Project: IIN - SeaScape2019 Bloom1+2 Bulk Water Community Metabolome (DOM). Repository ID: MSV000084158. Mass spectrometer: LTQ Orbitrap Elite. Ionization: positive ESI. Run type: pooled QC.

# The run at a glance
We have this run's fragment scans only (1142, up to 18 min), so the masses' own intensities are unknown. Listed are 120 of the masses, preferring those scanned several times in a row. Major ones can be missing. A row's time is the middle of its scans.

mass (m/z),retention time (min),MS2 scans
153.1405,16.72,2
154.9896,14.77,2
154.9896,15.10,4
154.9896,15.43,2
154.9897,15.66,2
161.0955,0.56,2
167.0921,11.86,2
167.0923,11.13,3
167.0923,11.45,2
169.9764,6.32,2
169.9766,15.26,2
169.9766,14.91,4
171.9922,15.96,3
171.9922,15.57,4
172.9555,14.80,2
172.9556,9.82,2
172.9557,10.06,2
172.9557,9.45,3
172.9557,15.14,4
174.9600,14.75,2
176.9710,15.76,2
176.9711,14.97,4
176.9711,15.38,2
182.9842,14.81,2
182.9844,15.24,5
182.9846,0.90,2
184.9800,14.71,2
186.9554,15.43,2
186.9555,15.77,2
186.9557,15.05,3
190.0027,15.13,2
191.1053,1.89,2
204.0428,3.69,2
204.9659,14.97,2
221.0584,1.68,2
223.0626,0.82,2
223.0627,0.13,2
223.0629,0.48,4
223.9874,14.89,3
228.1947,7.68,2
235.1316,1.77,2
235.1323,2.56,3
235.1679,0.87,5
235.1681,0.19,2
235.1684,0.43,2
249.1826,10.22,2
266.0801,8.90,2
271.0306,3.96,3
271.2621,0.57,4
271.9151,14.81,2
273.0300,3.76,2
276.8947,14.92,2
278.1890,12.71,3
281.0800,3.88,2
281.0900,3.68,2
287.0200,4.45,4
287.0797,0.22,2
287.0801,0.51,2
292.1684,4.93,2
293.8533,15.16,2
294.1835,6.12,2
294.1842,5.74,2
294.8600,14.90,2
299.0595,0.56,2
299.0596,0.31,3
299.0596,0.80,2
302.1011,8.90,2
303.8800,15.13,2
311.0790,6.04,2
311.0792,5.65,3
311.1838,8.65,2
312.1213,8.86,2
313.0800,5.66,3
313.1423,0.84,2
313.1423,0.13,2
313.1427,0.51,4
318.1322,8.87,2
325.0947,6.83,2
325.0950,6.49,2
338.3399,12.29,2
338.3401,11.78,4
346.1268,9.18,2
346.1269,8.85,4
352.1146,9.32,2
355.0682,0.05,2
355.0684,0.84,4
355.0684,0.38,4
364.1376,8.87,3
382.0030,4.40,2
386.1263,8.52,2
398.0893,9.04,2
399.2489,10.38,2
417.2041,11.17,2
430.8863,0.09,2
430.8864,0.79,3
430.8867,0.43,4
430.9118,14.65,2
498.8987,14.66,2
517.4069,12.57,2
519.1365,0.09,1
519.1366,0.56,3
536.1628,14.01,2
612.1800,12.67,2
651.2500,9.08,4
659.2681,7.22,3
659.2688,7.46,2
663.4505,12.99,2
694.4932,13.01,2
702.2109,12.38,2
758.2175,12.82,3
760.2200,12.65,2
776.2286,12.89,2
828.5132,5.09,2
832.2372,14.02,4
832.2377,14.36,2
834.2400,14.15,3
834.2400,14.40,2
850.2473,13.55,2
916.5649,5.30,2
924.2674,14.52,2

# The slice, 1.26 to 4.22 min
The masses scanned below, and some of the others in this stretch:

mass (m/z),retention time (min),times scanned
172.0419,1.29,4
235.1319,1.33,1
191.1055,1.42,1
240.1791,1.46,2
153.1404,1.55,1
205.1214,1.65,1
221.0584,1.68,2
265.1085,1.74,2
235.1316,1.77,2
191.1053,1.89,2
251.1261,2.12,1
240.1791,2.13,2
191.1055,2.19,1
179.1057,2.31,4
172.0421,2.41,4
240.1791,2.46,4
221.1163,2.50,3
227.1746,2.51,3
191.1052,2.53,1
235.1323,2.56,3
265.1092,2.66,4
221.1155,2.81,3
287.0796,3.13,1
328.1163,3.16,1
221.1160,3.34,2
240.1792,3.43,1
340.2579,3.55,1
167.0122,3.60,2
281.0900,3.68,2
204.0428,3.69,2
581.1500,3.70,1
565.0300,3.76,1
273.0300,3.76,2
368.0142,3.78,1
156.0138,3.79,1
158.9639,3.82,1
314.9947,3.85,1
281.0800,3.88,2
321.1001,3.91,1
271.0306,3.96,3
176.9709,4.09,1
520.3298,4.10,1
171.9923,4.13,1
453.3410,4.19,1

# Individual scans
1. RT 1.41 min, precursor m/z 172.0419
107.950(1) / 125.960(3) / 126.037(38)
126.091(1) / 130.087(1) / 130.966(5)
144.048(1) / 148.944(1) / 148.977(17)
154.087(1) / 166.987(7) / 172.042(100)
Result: Likely formula C7H9NO2S ([M+H]+, ion C7H10NO2S+).
Assigned peaks: 126.037 = C6H8NS+ (loss of CH2O2); 172.042 = C7H10NO2S+ precursor

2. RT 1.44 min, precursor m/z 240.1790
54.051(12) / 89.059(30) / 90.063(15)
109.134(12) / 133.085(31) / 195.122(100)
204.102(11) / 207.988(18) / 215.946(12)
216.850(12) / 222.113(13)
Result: Best ion formula, uncertain: C10H26NO5+. This spectrum alone may not be enough to confirm it.

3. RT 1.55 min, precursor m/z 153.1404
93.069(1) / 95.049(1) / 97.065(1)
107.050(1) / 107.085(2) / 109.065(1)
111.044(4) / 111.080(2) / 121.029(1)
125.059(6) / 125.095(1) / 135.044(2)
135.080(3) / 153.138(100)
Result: Unassigned.

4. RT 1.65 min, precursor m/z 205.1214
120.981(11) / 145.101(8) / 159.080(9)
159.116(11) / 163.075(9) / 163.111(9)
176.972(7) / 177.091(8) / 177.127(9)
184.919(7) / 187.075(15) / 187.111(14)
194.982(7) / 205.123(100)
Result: The ion is C13H17O2+.
Assigned peaks: 145.101 = C11H13+ (loss of C2H4O2); 159.080 = C11H11O+ (loss of C2H6O); 159.116 = C12H15+ (loss of CH2O2); 163.075 = C10H11O2+ (loss of C3H6); 163.111 = C11H15O+ (loss of C2H2O); 177.091 = C11H13O2+ (loss of C2H4); 177.127 = C12H17O+ (loss of CO); 187.111 = C13H15O+ (loss of H2O); 205.123 = C13H17O2+ precursor

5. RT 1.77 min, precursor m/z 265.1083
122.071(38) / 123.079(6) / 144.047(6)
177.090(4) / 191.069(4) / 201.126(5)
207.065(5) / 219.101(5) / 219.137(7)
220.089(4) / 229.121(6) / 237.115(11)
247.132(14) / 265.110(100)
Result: Best ion formula, uncertain: C12H17N4OS+.
Assigned peaks: 122.071 = C6H8N3+; 144.047 = C6H10NOS+; 201.126 = C12H15N3+•; 220.089 = C11H14N3S+ (loss of CH3NO); 237.115 = C11H17N4S+ (loss of CO); 265.110 = C12H17N4OS+ precursor

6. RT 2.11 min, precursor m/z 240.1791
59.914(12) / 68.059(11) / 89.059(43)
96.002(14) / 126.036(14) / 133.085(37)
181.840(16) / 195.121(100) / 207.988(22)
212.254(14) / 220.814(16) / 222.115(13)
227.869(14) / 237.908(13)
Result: Best ion formula, uncertain: C10H26NO5+. This spectrum alone may not be enough to confirm it.

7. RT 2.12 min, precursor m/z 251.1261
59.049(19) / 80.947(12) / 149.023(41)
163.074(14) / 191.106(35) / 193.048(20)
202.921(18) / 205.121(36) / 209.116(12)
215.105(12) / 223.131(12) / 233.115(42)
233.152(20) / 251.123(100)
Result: Neutral losses: H2O to 233.115, C2H2O to 209.116, CH2O2 to 205.121, C2H4O2 to 191.106. Fragments with one fitting formula: 59.049 C3H7O+.

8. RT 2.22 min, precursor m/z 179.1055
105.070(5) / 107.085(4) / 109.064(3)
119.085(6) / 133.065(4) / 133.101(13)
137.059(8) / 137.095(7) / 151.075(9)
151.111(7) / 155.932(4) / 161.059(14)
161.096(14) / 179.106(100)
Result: The ion is C11H15O2+.
Assigned peaks: 105.070 = C8H9+ (loss of C3H6O2); 107.085 = C8H11+ (loss of C3H4O2); 109.064 = C7H9O+ (loss of C4H6O); 119.085 = C9H11+ (loss of C2H4O2); 133.065 = C9H9O+ (loss of C2H6O); 133.101 = C10H13+ (loss of CH2O2); 137.059 = C8H9O2+ (loss of C3H6); 137.095 = C9H13O+ (loss of C2H2O); 151.075 = C9H11O2+ (loss of C2H4); 151.111 = C10H15O+ (loss of CO); 161.096 = C11H13O+ (loss of H2O); 179.106 = C11H15O2+ precursor

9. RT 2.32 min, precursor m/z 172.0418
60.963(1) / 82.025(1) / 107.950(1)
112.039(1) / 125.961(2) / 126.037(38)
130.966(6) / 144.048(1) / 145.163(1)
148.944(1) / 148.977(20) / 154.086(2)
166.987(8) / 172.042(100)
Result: Likely formula C7H9NO2S ([M+H]+, ion C7H10NO2S+).
Assigned peaks: 126.037 = C6H8NS+ (loss of CH2O2); 172.042 = C7H10NO2S+ precursor

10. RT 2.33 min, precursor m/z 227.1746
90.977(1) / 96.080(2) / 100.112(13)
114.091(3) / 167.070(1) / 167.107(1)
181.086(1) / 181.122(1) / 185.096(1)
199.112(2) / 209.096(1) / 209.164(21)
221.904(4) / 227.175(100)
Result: Likely formula C12H22N2O2 ([M+H]+, ion C12H23N2O2+).
Chance of each structure for C12H22N2O2 [M+H]+: 40% 1,8-diazacyclotetradeca-7,14-diene-7,14-diol, OC1=NCCCCCC(O)=NCCCCC1; 11% 1,8-diazacyclotetradecane-2,7-dione, O=C1CCCCC(=O)NCCCCCCN1; 6% 6-(3,4,5,6-tetrahydro-2H-azepin-7-ylamino)hexanoic acid, O=C(O)CCCCCNC1=NCCCCC1; 43% something else
Assigned peaks: 96.080 = C6H10N+; 100.112 = C6H14N+; 114.091 = C6H12NO+; 209.164 = C12H21N2O+ (loss of H2O); 227.175 = C12H23N2O2+ precursor

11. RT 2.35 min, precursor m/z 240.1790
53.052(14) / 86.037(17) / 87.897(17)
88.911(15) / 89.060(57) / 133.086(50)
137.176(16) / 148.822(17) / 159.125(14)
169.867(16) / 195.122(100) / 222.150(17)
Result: Best ion formula, uncertain: C10H26NO5+. This spectrum alone may not be enough to confirm it.
Chance of each structure for C10H22O5 [M+NH4]+: 32% 3,6,9,12-Tetraoxatetradecan-1-ol, CCOCCOCCOCCOCCO; 68% something else
Assigned peaks: 89.060 = C4H9O2+; 195.122 = C8H19O5+ (loss of C2H7N)

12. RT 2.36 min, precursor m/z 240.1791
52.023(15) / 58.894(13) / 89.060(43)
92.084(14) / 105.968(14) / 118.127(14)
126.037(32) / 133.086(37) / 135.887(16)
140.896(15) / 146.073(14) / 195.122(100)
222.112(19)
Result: Best ion formula, uncertain: C10H26NO5+. This spectrum alone may not be enough to confirm it.

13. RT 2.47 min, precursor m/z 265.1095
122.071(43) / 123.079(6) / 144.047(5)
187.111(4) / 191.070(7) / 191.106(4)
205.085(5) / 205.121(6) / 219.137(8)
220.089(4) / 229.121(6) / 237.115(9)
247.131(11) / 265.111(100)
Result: Best ion formula, uncertain: C12H17N4OS+.
Assigned peaks: 122.071 = C6H8N3+; 123.079 = C6H9N3+•; 144.047 = C6H10NOS+; 191.106 = C10H13N3O+•; 220.089 = C11H14N3S+ (loss of CH3NO); 237.115 = C11H17N4S+ (loss of CO); 265.111 = C12H17N4OS+ precursor

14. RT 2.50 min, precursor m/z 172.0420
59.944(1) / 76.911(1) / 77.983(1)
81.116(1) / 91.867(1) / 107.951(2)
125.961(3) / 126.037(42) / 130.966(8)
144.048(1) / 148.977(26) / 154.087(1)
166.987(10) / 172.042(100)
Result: Likely formula C7H9NO2S ([M+H]+, ion C7H10NO2S+).

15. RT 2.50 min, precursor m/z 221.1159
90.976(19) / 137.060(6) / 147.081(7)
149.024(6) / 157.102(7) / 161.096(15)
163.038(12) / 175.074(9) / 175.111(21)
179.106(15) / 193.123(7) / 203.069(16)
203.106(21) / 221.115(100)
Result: The ion is C13H17O3+. This scan alone may not settle the call.
Assigned peaks: 137.060 = C8H9O2+ (loss of C5H8O); 147.081 = C10H11O+ (loss of C3H6O2); 149.024 = C8H5O3+ (loss of C5H12); 157.102 = C12H13+ (loss of CH2O2 + H2O); 161.096 = C11H13O+ (loss of C2H4O2); 163.038 = C9H7O3+ (loss of C4H10); 175.074 = C11H11O2+ (loss of C2H6O); 175.111 = C12H15O+ (loss of CH2O2); 179.106 = C11H15O2+ (loss of C2H2O); 203.106 = C13H15O2+ (loss of H2O); 221.115 = C13H17O3+ precursor

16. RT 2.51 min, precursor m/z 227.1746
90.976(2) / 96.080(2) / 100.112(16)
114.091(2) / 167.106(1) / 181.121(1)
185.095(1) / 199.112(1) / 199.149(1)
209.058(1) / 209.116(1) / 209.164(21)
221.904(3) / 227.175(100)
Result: Likely formula C12H22N2O2 ([M+H]+, ion C12H23N2O2+).
Chance of each structure for C12H22N2O2 [M+H]+: 40% 1,8-diazacyclotetradeca-7,14-diene-7,14-diol, OC1=NCCCCCC(O)=NCCCCC1; 11% 1,8-diazacyclotetradecane-2,7-dione, O=C1CCCCC(=O)NCCCCCCN1; 6% 6-(3,4,5,6-tetrahydro-2H-azepin-7-ylamino)hexanoic acid, O=C(O)CCCCCNC1=NCCCCC1; 43% something else
Assigned peaks: 96.080 = C6H10N+; 100.112 = C6H14N+; 114.091 = C6H12NO+; 167.106 = C10H15O2+ (loss of C2H8N2); 181.121 = C11H17O2+ (loss of CH6N2); 209.164 = C12H21N2O+ (loss of H2O); 227.175 = C12H23N2O2+ precursor

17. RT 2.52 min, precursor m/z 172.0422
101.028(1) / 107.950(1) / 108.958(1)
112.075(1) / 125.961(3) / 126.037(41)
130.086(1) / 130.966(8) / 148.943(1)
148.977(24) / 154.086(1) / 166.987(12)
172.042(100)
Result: Likely formula C7H9NO2S ([M+H]+, ion C7H10NO2S+).

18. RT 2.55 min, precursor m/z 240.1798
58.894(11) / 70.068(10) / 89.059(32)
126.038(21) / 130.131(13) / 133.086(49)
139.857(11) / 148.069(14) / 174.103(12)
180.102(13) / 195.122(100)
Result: Neutral losses: C2H7N to 195.122.

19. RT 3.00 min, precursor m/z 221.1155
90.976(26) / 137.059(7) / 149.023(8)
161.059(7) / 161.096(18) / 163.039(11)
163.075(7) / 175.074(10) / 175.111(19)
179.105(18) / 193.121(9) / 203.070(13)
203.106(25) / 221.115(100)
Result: The ion is C13H17O3+.
Assigned peaks: 137.059 = C8H9O2+ (loss of C5H8O); 149.023 = C8H5O3+ (loss of C5H12); 161.059 = C10H9O2+ (loss of C3H8O); 161.096 = C11H13O+ (loss of C2H4O2); 163.039 = C9H7O3+ (loss of C4H10); 163.075 = C10H11O2+ (loss of C3H6O); 175.111 = C12H15O+ (loss of CH2O2); 179.105 = C11H15O2+ (loss of C2H2O); 193.121 = C12H17O2+ (loss of CO); 203.106 = C13H15O2+ (loss of H2O); 221.115 = C13H17O3+ precursor

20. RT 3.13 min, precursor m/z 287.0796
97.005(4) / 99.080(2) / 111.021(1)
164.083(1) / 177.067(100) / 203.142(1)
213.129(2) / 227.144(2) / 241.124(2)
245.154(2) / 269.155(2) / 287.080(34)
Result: Best ion formula, uncertain: C9H21O6P2+.
Chance of each structure for C9H20O6P2 [M+H]+: 28% CCC1(COP(C)(=O)OC)COP(C)(=O)OC1; 72% something else
Assigned peaks: 177.067 = C7H14O3P+; 287.080 = C9H21O6P2+ precursor

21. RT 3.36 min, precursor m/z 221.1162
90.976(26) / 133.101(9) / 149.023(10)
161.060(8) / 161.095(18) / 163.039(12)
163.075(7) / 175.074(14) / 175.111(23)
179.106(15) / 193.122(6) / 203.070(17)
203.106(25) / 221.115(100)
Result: The ion is C13H17O3+.
Assigned peaks: 133.101 = C10H13+ (loss of C3H4O3); 149.023 = C8H5O3+ (loss of C5H12); 161.060 = C10H9O2+ (loss of C3H8O); 161.095 = C11H13O+ (loss of C2H4O2); 163.039 = C9H7O3+ (loss of C4H10); 163.075 = C10H11O2+ (loss of C3H6O); 175.074 = C11H11O2+ (loss of C2H6O); 175.111 = C12H15O+ (loss of CH2O2); 179.106 = C11H15O2+ (loss of C2H2O); 193.122 = C12H17O2+ (loss of CO); 203.106 = C13H15O2+ (loss of H2O); 221.115 = C13H17O3+ precursor

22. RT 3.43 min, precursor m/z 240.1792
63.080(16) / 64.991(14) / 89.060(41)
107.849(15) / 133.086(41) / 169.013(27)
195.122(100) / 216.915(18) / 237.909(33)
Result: Best ion formula, uncertain: C10H26NO5+. This spectrum alone may not be enough to confirm it.

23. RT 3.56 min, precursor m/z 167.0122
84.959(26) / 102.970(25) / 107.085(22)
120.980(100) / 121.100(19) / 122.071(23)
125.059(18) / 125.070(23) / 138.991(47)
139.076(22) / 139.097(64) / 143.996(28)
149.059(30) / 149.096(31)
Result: Unknown.

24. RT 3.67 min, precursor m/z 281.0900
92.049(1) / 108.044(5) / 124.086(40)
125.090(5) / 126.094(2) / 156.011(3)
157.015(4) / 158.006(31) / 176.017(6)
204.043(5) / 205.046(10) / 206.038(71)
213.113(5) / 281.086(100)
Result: Fragments with one fitting formula: 124.086 C6H10N3+, 108.044 C6H6NO+.

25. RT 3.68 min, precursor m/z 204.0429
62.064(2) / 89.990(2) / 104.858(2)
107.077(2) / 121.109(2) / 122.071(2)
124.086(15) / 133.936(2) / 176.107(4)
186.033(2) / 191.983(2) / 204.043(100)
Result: Tentative formulas, best first: C6H10N3O3S+, score 0.30. Neutral losses: H2O to 186.033, SO3 to 124.086. Fragments with one fitting formula: 124.086 C6H10N3+, 122.071 C6H8N3+.

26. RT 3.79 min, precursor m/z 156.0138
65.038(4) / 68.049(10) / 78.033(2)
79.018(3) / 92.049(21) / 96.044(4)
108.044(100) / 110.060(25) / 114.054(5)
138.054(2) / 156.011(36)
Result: Not annotated.

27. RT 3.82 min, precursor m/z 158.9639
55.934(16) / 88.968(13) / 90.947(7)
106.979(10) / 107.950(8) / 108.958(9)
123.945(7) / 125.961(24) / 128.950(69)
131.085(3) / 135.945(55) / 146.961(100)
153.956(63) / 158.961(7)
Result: Likely salt cluster ion.

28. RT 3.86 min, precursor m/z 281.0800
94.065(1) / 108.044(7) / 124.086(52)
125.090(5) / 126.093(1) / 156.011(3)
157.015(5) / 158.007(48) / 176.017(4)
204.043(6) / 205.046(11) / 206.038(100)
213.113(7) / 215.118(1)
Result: Fragments with one fitting formula: 124.086 C6H10N3+, 108.044 C6H6NO+.

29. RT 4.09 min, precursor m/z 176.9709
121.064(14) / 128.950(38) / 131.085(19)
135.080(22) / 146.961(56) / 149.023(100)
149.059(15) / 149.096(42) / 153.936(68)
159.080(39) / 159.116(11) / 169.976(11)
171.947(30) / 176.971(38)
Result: Neutral losses: CH2O to 146.961.

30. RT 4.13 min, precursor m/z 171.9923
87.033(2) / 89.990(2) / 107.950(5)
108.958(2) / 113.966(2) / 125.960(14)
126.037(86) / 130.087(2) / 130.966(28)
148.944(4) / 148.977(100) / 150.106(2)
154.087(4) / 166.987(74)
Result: Likely inorganic or metal-containing ion.

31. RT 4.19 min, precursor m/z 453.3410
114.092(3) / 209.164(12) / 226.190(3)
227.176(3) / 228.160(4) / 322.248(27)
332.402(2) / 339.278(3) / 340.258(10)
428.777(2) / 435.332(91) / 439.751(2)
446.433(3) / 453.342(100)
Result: [M+H]+ of C24H44N4O4; a weak lead is O=C1CCCCCNC(=O)CCCCCNC(=O)CCCCCNC(=O)CCCCCN1 or something close to it.
Chance of each structure for C24H44N4O4 [M+H]+: 37% O=C1CCCCCNC(=O)CCCCCNC(=O)CCCCCNC(=O)CCCCCN1; 63% something else
Assigned peaks: 209.164 = C12H21N2O+; 322.248 = C18H32N3O2+; 340.258 = C18H34N3O3+; 435.332 = C24H43N4O3+ (loss of H2O); 453.342 = C24H45N4O4+ precursor

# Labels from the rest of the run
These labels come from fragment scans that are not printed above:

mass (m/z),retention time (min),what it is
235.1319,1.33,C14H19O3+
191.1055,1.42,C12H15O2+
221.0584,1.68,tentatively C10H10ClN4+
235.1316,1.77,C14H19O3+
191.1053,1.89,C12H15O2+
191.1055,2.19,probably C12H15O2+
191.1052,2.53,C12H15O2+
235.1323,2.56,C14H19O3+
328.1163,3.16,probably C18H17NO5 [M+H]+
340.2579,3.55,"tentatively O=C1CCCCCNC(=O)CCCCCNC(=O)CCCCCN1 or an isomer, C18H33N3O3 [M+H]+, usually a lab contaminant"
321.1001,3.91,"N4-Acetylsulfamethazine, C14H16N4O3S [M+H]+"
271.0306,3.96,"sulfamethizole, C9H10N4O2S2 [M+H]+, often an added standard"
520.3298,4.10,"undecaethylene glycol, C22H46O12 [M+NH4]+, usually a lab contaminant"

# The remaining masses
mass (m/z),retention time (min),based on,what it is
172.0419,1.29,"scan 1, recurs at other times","probably C7H9NO2S [M+H]+ (perhaps background, or a peak's tail)"
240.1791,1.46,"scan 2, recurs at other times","tentatively C10H26NO5+ (perhaps background, or a peak's tail)"
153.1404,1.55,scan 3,unknown
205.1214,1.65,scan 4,C13H17O2+
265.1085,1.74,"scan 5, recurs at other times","tentatively C12H17N4OS+ (perhaps background, or a peak's tail)"
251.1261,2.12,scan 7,unknown
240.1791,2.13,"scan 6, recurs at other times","tentatively C10H26NO5+ (perhaps background, or a peak's tail)"
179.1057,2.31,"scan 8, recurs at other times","C11H15O2+ (perhaps background, or a peak's tail)"
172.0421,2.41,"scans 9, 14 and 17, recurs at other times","probably C7H9NO2S [M+H]+ (perhaps background, or a peak's tail)"
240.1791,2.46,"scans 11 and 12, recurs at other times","tentatively C10H26NO5+ (perhaps background, or a peak's tail)"
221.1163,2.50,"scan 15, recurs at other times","probably C13H17O3+ (perhaps background, or a peak's tail)"
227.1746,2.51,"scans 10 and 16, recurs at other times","probably C12H22N2O2 [M+H]+ (perhaps background, or a peak's tail)"
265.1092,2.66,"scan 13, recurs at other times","tentatively C12H17N4OS+ (perhaps background, or a peak's tail)"
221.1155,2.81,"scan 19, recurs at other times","C13H17O3+ (perhaps background, or a peak's tail)"
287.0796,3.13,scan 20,tentatively C9H21O6P2+
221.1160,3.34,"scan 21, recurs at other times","C13H17O3+ (perhaps background, or a peak's tail)"
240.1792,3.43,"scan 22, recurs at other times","tentatively C10H26NO5+ (perhaps background, or a peak's tail)"
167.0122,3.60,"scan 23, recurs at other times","unknown (perhaps background, or a peak's tail)"
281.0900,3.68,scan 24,unknown
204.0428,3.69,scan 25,unknown
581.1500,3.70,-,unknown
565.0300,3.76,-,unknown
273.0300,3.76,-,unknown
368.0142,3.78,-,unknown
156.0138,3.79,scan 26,unknown
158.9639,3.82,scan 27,probably a salt cluster ion
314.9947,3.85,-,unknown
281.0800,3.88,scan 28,unknown
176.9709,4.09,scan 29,unknown
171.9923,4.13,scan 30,probably an inorganic or metal-containing ion
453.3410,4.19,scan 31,"tentatively O=C1CCCCCNC(=O)CCCCCNC(=O)CCCCCNC(=O)CCCCCN1 or an isomer, C24H44N4O4 [M+H]+, usually a lab contaminant"